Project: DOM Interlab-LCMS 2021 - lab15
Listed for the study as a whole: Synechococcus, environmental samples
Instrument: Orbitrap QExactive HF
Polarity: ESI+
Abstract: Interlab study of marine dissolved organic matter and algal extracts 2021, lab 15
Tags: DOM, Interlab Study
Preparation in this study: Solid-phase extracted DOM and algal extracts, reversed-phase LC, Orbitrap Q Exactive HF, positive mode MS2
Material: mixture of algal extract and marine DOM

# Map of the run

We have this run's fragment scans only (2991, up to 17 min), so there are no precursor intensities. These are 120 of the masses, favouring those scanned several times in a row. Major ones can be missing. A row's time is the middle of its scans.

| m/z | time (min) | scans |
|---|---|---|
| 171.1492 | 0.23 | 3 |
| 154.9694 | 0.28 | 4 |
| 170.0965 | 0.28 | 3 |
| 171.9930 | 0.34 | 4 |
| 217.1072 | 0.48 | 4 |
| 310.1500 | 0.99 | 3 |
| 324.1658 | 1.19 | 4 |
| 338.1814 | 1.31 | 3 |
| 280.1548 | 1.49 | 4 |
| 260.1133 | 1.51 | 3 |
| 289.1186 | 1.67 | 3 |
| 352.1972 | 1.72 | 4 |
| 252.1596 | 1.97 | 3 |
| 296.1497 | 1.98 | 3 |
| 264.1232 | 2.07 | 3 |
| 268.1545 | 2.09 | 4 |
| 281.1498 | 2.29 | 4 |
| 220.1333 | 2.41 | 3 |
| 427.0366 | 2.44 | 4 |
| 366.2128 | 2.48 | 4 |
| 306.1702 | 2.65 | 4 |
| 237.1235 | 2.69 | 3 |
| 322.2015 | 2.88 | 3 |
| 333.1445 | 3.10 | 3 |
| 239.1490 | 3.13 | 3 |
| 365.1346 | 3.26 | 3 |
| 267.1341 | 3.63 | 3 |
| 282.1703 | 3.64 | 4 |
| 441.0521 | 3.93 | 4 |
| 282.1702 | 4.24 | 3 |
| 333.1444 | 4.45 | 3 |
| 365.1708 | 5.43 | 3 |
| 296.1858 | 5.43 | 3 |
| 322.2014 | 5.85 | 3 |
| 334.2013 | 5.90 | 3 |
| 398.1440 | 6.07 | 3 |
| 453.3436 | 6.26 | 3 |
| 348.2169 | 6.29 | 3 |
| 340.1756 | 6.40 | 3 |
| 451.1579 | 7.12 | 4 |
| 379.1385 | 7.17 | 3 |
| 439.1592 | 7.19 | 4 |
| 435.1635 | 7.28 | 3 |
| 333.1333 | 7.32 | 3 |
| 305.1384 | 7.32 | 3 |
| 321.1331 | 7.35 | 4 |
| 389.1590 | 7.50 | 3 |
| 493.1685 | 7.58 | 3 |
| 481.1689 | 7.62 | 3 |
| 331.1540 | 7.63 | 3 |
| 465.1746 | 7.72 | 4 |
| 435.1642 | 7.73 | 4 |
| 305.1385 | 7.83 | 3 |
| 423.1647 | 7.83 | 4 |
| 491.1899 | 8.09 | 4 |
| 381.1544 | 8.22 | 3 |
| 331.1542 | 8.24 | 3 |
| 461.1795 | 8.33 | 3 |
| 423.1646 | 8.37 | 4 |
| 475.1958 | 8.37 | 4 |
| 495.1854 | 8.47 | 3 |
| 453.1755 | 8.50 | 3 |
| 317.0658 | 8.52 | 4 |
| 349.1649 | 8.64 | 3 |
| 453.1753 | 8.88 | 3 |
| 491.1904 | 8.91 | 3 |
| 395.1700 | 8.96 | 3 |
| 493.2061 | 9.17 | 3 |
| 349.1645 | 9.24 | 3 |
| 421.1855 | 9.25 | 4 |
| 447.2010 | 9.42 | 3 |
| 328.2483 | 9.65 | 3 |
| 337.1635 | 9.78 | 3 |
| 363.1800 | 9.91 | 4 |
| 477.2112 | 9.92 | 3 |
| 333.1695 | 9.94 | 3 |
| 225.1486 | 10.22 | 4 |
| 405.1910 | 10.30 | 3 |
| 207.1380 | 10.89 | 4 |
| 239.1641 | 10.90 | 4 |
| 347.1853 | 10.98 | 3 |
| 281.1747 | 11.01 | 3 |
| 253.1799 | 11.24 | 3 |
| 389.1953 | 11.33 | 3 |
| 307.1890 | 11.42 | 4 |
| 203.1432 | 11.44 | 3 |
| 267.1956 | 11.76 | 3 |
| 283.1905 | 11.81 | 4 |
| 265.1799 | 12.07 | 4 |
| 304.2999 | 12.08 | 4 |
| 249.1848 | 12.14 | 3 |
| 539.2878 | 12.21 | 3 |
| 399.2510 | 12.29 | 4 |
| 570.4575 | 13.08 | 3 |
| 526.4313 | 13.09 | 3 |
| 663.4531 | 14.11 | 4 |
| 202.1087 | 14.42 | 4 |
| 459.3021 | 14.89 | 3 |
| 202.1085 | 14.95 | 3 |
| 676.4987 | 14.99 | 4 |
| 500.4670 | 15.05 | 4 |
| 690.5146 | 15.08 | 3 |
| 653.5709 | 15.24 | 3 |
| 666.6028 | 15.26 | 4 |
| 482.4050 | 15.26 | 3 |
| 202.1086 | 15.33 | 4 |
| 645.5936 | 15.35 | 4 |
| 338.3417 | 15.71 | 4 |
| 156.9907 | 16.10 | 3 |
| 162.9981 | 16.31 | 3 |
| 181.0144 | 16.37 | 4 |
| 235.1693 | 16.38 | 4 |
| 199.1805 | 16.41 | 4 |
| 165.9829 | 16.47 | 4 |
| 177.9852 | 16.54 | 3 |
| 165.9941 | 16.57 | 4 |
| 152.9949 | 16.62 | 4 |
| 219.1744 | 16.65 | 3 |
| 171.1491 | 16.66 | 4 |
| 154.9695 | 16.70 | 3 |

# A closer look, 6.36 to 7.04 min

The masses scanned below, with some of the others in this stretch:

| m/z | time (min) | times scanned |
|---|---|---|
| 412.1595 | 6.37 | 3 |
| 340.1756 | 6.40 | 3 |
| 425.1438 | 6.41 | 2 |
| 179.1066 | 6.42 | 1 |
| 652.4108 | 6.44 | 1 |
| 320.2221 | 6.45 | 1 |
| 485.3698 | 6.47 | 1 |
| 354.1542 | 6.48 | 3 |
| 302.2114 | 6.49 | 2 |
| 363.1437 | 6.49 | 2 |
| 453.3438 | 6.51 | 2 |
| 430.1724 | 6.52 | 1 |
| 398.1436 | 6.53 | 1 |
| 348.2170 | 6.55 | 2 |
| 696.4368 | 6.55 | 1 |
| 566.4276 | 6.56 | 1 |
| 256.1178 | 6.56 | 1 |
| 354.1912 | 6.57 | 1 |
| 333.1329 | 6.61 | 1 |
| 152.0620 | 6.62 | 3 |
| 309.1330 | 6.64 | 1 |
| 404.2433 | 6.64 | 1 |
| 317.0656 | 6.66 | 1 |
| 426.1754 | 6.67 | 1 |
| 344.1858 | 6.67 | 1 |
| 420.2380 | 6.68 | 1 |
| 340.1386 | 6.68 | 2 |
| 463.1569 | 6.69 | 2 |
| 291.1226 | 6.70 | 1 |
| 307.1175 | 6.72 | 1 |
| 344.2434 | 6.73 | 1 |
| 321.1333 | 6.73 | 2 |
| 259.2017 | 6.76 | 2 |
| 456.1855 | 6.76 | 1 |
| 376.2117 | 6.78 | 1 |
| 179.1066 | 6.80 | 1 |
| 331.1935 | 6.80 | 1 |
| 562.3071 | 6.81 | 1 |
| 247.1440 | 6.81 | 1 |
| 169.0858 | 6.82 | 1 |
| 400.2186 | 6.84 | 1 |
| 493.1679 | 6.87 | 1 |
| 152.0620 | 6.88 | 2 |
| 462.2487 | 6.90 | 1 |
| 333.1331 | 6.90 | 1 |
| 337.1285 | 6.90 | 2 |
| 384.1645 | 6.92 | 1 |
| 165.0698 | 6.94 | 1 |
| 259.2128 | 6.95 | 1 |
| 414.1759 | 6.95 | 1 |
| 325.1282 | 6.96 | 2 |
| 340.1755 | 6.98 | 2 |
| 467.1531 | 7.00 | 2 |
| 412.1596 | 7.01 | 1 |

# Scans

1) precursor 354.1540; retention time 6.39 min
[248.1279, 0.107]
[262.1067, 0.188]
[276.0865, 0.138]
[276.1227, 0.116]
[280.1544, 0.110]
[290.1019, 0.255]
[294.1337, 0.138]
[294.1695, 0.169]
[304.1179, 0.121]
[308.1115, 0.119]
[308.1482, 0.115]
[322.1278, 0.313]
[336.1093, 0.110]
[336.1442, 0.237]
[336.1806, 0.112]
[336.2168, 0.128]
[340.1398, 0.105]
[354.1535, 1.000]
Losses from the precursor: H2O to 336.1442, C2H4O2 to 294.1337, C2H2O3 to 280.1544.

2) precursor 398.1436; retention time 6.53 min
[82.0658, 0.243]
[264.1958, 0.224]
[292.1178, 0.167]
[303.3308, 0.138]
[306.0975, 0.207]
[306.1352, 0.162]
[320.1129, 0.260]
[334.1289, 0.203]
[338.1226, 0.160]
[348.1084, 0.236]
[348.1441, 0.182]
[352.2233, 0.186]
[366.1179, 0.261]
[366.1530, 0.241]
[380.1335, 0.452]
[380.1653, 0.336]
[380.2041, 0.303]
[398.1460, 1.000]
Tentative composition C18H24NO9+. A better scan would help confirm this.
Peak formulas, by exact mass:
82.0658 = C5H8N+
292.1178 = C15H18NO5+
306.0975 = C15H16NO6+ loss of C3H8O3
306.1352 = C16H20NO5+ loss of C2H4O4
320.1129 = C16H18NO6+ loss of C2H6O3
334.1289 = C17H20NO6+ loss of CH2O2 + H2O
348.1084 = C17H18NO7+
398.1460 = C18H24NO9+ (precursor)

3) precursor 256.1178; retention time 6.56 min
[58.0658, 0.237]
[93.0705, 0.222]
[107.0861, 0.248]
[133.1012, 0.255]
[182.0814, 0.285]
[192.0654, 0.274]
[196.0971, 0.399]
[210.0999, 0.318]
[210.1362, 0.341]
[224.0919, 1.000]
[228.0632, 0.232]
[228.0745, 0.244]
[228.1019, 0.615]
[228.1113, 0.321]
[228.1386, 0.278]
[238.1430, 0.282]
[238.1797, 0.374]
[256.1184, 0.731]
Tentative composition C12H18NO5+.

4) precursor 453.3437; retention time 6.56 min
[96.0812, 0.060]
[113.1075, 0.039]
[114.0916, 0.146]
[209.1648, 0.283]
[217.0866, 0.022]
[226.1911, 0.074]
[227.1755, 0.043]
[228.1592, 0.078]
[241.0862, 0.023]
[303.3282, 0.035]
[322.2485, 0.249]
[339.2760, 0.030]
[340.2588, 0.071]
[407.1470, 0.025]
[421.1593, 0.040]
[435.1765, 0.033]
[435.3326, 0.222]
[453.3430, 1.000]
Ion formula C24H45N4O4+; adduct and structure open.

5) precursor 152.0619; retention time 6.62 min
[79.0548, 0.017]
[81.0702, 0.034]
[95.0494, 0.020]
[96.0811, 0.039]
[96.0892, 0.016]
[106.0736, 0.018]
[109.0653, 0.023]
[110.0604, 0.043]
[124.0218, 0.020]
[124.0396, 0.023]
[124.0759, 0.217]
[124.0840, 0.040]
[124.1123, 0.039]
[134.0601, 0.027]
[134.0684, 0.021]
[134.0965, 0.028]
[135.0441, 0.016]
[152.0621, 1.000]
Not annotated.

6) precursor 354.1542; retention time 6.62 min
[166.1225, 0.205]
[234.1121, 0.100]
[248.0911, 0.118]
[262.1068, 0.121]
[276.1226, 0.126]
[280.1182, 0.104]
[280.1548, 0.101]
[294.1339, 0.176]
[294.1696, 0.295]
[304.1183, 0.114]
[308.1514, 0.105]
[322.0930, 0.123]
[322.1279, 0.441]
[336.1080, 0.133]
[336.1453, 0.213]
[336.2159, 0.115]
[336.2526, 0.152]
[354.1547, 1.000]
Ion formula C17H24NO7+; adduct and structure open.

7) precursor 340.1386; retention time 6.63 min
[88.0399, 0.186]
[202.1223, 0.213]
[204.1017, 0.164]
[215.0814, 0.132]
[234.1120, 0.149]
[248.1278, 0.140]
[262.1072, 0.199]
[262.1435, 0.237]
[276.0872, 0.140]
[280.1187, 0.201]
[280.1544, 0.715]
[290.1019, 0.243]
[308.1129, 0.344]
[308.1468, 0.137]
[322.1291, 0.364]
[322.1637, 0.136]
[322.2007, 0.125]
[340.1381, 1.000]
Losses from the precursor: H2O to 322.1291, CH4O to 308.1129, C2H4O2 to 280.1187. Candidate ion formulas, none certain: C16H22NO7+, score 0.92. Top candidate: [M+H]+ of C16H21NO7. Under C16H22NO7+: peaks explained: 322.1291 C16H20NO6+, 308.1129 C15H18NO6+, 280.1187 C14H18NO5+, 276.0872 C14H14NO5+, 262.1072 C14H16NO4+, 204.1017 C12H14NO2+, 202.1223 C13H16NO+, 88.0399 C3H6NO2+.

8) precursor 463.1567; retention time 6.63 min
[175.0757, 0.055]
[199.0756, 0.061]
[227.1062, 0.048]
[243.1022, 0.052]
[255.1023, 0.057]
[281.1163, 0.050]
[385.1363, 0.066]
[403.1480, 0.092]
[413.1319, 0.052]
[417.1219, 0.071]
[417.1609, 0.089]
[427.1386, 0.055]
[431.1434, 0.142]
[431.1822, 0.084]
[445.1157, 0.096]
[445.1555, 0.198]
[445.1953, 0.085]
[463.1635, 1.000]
No confident match or formula.

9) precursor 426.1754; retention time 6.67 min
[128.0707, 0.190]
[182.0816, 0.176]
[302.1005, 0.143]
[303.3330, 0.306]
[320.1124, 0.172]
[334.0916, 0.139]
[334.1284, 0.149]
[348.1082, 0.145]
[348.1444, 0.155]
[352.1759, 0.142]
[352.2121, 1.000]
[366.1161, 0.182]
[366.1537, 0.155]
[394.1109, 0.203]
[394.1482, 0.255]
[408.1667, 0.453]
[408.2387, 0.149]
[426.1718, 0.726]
Tentative composition C20H28NO9+.
Peak formulas, by exact mass:
128.0707 = C6H10NO2+
182.0816 = C9H12NO3+
302.1005 = C13H18O8+•
320.1124 = C13H20O9+•
334.1284 = C17H20NO6+ loss of C3H8O3
348.1082 = C17H18NO7+
348.1444 = C18H22NO6+ loss of C2H6O3
352.1759 = C18H26NO6+ loss of C2H2O3
408.1667 = C20H26NO8+ loss of H2O

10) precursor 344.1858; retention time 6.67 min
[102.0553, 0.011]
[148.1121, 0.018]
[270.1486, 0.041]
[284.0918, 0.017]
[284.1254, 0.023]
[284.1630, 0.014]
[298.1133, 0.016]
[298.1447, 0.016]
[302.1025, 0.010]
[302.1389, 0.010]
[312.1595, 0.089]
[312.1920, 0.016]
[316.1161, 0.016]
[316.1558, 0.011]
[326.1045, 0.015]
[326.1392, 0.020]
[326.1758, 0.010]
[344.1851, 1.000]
Tentative composition C20H26NO4+.

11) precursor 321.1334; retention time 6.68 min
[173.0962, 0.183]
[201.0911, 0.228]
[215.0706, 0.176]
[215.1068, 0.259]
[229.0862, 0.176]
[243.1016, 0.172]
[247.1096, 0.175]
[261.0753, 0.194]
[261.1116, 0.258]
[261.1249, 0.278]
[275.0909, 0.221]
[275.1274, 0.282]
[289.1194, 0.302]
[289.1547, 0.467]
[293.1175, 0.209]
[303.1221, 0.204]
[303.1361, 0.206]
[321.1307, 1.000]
Ion formula C17H21O6+; adduct and structure open. A better scan would help confirm this.

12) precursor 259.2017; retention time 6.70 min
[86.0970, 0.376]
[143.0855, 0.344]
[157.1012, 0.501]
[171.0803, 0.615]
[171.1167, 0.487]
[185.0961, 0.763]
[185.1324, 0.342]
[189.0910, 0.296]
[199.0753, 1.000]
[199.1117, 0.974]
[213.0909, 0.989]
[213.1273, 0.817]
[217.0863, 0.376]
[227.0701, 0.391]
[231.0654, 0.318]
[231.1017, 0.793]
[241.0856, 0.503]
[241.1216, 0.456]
Tentative composition C13H27N2O3+. The call may need more than this one scan.

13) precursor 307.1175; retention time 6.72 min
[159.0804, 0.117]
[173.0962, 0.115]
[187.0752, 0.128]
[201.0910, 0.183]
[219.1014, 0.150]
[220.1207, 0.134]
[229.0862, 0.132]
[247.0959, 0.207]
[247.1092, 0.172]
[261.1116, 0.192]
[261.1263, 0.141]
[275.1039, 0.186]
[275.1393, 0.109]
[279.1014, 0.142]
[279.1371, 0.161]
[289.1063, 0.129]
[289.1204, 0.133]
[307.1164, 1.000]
Ion formula C16H19O6+; adduct and structure open. A better scan would help confirm this.

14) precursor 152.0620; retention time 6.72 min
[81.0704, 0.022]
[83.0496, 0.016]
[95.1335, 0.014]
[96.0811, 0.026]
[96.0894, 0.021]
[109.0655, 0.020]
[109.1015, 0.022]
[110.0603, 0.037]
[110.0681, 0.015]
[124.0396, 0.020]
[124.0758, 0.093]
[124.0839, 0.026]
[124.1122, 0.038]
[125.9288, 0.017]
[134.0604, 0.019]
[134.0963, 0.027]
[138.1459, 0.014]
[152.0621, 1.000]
Unassigned.

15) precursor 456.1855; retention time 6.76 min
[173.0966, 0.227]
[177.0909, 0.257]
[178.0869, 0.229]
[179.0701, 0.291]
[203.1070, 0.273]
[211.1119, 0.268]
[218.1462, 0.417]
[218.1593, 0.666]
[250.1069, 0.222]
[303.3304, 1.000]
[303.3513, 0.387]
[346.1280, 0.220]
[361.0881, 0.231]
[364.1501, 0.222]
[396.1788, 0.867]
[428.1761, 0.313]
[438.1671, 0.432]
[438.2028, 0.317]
Not annotated.

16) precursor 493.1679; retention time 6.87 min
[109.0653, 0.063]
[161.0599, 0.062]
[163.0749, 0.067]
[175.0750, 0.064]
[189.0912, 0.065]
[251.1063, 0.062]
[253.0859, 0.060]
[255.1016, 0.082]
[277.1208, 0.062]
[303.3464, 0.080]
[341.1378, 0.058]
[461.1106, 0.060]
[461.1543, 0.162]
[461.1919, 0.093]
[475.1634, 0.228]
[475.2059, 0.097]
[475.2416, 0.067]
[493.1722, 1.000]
By mass alone: 109.0653 C7H9O+.

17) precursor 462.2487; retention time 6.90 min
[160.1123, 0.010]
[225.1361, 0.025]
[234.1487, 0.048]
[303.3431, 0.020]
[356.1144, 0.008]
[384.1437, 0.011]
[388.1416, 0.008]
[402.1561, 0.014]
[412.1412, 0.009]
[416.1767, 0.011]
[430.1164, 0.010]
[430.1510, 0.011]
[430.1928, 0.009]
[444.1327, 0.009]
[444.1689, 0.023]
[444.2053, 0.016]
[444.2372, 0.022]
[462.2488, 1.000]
Tentative composition C25H36NO7+.

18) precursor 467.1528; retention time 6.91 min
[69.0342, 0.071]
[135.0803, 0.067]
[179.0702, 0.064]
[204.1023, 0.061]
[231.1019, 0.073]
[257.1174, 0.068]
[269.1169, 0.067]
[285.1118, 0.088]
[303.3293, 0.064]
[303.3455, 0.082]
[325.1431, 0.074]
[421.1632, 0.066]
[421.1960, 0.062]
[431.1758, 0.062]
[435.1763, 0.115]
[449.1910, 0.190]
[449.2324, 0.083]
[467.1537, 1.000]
By mass alone: 69.0342 C4H5O+.

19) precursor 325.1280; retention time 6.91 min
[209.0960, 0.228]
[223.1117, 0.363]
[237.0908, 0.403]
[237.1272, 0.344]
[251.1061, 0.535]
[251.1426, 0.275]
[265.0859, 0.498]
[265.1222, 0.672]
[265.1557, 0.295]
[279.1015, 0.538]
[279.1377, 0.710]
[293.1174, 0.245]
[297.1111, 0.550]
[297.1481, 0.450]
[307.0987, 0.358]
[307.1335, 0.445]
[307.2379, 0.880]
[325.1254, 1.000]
Tentative composition C16H21O7+. The call may need more than this one scan.

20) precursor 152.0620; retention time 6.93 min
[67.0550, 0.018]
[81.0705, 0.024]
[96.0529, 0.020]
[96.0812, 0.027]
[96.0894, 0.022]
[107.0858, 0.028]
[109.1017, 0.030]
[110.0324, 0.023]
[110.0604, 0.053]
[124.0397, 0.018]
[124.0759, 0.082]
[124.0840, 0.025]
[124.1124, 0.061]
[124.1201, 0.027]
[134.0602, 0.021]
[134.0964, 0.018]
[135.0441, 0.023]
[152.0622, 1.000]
Unknown.

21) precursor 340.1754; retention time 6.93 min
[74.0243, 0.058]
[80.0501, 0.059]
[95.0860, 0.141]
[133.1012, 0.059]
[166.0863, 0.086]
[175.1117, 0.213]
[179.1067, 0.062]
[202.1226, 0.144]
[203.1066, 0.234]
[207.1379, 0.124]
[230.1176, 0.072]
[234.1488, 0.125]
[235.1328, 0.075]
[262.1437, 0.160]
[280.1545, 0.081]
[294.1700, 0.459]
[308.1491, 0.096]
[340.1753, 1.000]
Ion C17H26NO6+, likely [M+H]+ of C17H25NO6; structure open. Class: Carboxylic acids and derivatives.
Peak formulas, by exact mass:
74.0243 = C2H4NO2+
80.0501 = C5H6N+
95.0860 = C7H11+
133.1012 = C10H13+
166.0863 = C9H12NO2+
175.1117 = C12H15O+
179.1067 = C11H15O2+
202.1226 = C13H16NO+
203.1066 = C13H15O2+
207.1379 = C13H19O2+
230.1176 = C14H16NO2+
234.1488 = C14H20NO2+
235.1328 = C14H19O3+
262.1437 = C15H20NO3+ loss of C2H6O3
280.1545 = C15H22NO4+ loss of C2H4O2
294.1700 = C16H24NO4+ loss of CH2O2
308.1491 = C16H22NO5+ loss of CH4O
340.1753 = C17H26NO6+ (precursor)

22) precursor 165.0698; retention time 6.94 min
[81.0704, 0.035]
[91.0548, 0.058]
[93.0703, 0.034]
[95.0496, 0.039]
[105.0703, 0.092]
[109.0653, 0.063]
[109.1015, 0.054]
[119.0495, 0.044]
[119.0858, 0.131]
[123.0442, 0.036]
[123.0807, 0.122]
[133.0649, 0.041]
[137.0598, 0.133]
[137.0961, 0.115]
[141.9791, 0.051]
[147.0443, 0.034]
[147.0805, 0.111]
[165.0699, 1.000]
By mass alone: 91.0548 C7H7+. Commonly read as 91.0548 (benzyl or tropylium), though other structures fit.

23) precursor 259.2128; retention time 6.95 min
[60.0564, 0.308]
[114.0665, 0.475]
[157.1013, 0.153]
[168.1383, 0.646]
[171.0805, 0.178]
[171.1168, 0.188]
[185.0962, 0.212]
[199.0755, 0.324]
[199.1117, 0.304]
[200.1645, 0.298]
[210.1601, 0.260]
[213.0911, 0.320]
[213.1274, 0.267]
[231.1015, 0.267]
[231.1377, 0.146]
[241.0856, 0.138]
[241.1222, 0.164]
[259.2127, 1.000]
By mass alone: 114.0665 C4H8N3O+.

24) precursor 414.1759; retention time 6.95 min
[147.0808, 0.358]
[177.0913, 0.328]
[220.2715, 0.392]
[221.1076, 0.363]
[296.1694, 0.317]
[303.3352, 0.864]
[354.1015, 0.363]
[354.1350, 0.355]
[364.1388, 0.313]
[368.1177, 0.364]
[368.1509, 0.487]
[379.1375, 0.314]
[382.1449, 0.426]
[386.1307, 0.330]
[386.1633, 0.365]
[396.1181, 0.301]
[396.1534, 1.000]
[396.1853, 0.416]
Not annotated.

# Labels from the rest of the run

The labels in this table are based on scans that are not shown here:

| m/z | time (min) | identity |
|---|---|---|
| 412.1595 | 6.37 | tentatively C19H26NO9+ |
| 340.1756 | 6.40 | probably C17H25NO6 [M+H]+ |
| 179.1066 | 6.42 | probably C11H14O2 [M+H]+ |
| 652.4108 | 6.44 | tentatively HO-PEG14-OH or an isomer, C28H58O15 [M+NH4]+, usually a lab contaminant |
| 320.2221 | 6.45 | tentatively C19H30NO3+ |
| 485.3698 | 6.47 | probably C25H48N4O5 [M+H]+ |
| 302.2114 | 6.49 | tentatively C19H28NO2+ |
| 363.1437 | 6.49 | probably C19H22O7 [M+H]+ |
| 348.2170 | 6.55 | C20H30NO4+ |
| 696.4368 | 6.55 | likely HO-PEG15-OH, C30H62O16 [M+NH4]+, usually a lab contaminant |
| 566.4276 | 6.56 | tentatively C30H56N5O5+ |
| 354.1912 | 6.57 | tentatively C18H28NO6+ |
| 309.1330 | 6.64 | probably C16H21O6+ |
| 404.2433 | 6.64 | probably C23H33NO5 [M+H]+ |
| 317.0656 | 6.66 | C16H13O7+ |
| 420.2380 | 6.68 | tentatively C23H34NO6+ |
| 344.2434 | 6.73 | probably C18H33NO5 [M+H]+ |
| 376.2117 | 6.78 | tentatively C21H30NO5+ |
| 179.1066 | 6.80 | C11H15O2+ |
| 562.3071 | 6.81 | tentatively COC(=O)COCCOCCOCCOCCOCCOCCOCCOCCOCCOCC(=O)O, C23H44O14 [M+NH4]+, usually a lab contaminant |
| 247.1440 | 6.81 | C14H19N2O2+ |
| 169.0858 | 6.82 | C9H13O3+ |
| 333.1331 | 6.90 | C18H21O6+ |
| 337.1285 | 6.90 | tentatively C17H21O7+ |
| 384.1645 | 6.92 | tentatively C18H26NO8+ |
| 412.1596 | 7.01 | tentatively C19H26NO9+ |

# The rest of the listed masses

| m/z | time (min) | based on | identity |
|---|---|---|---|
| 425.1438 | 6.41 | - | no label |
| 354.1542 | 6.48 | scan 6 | probably C17H24NO7+ |
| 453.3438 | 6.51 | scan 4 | probably C24H45N4O4+ |
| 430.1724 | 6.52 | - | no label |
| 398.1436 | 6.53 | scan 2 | tentatively C18H24NO9+ |
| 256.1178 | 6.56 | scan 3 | tentatively C12H18NO5+ |
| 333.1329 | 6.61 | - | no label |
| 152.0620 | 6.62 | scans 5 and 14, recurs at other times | no label (perhaps background, or a peak's tail) |
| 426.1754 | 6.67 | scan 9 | tentatively C20H28NO9+ |
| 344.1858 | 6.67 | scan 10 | tentatively C20H26NO4+ |
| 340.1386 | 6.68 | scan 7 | no label |
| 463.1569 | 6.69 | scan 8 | no label |
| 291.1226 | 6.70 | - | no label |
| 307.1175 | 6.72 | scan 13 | probably C16H19O6+ |
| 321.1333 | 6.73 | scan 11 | probably C17H21O6+ |
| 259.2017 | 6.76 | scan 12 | tentatively C13H27N2O3+ |
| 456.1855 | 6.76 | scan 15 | no label |
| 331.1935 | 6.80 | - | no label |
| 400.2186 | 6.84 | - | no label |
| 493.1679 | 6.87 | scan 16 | no label |
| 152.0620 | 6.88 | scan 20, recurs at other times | no label (perhaps background, or a peak's tail) |
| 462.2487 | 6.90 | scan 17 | tentatively C25H36NO7+ |
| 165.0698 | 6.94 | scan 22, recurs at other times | no label (perhaps background, or a peak's tail) |
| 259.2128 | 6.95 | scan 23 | no label |
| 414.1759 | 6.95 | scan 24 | no label |
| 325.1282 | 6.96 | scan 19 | tentatively C16H21O7+ |
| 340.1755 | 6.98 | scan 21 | probably C17H25NO6 [M+H]+ |
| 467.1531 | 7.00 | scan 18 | no label |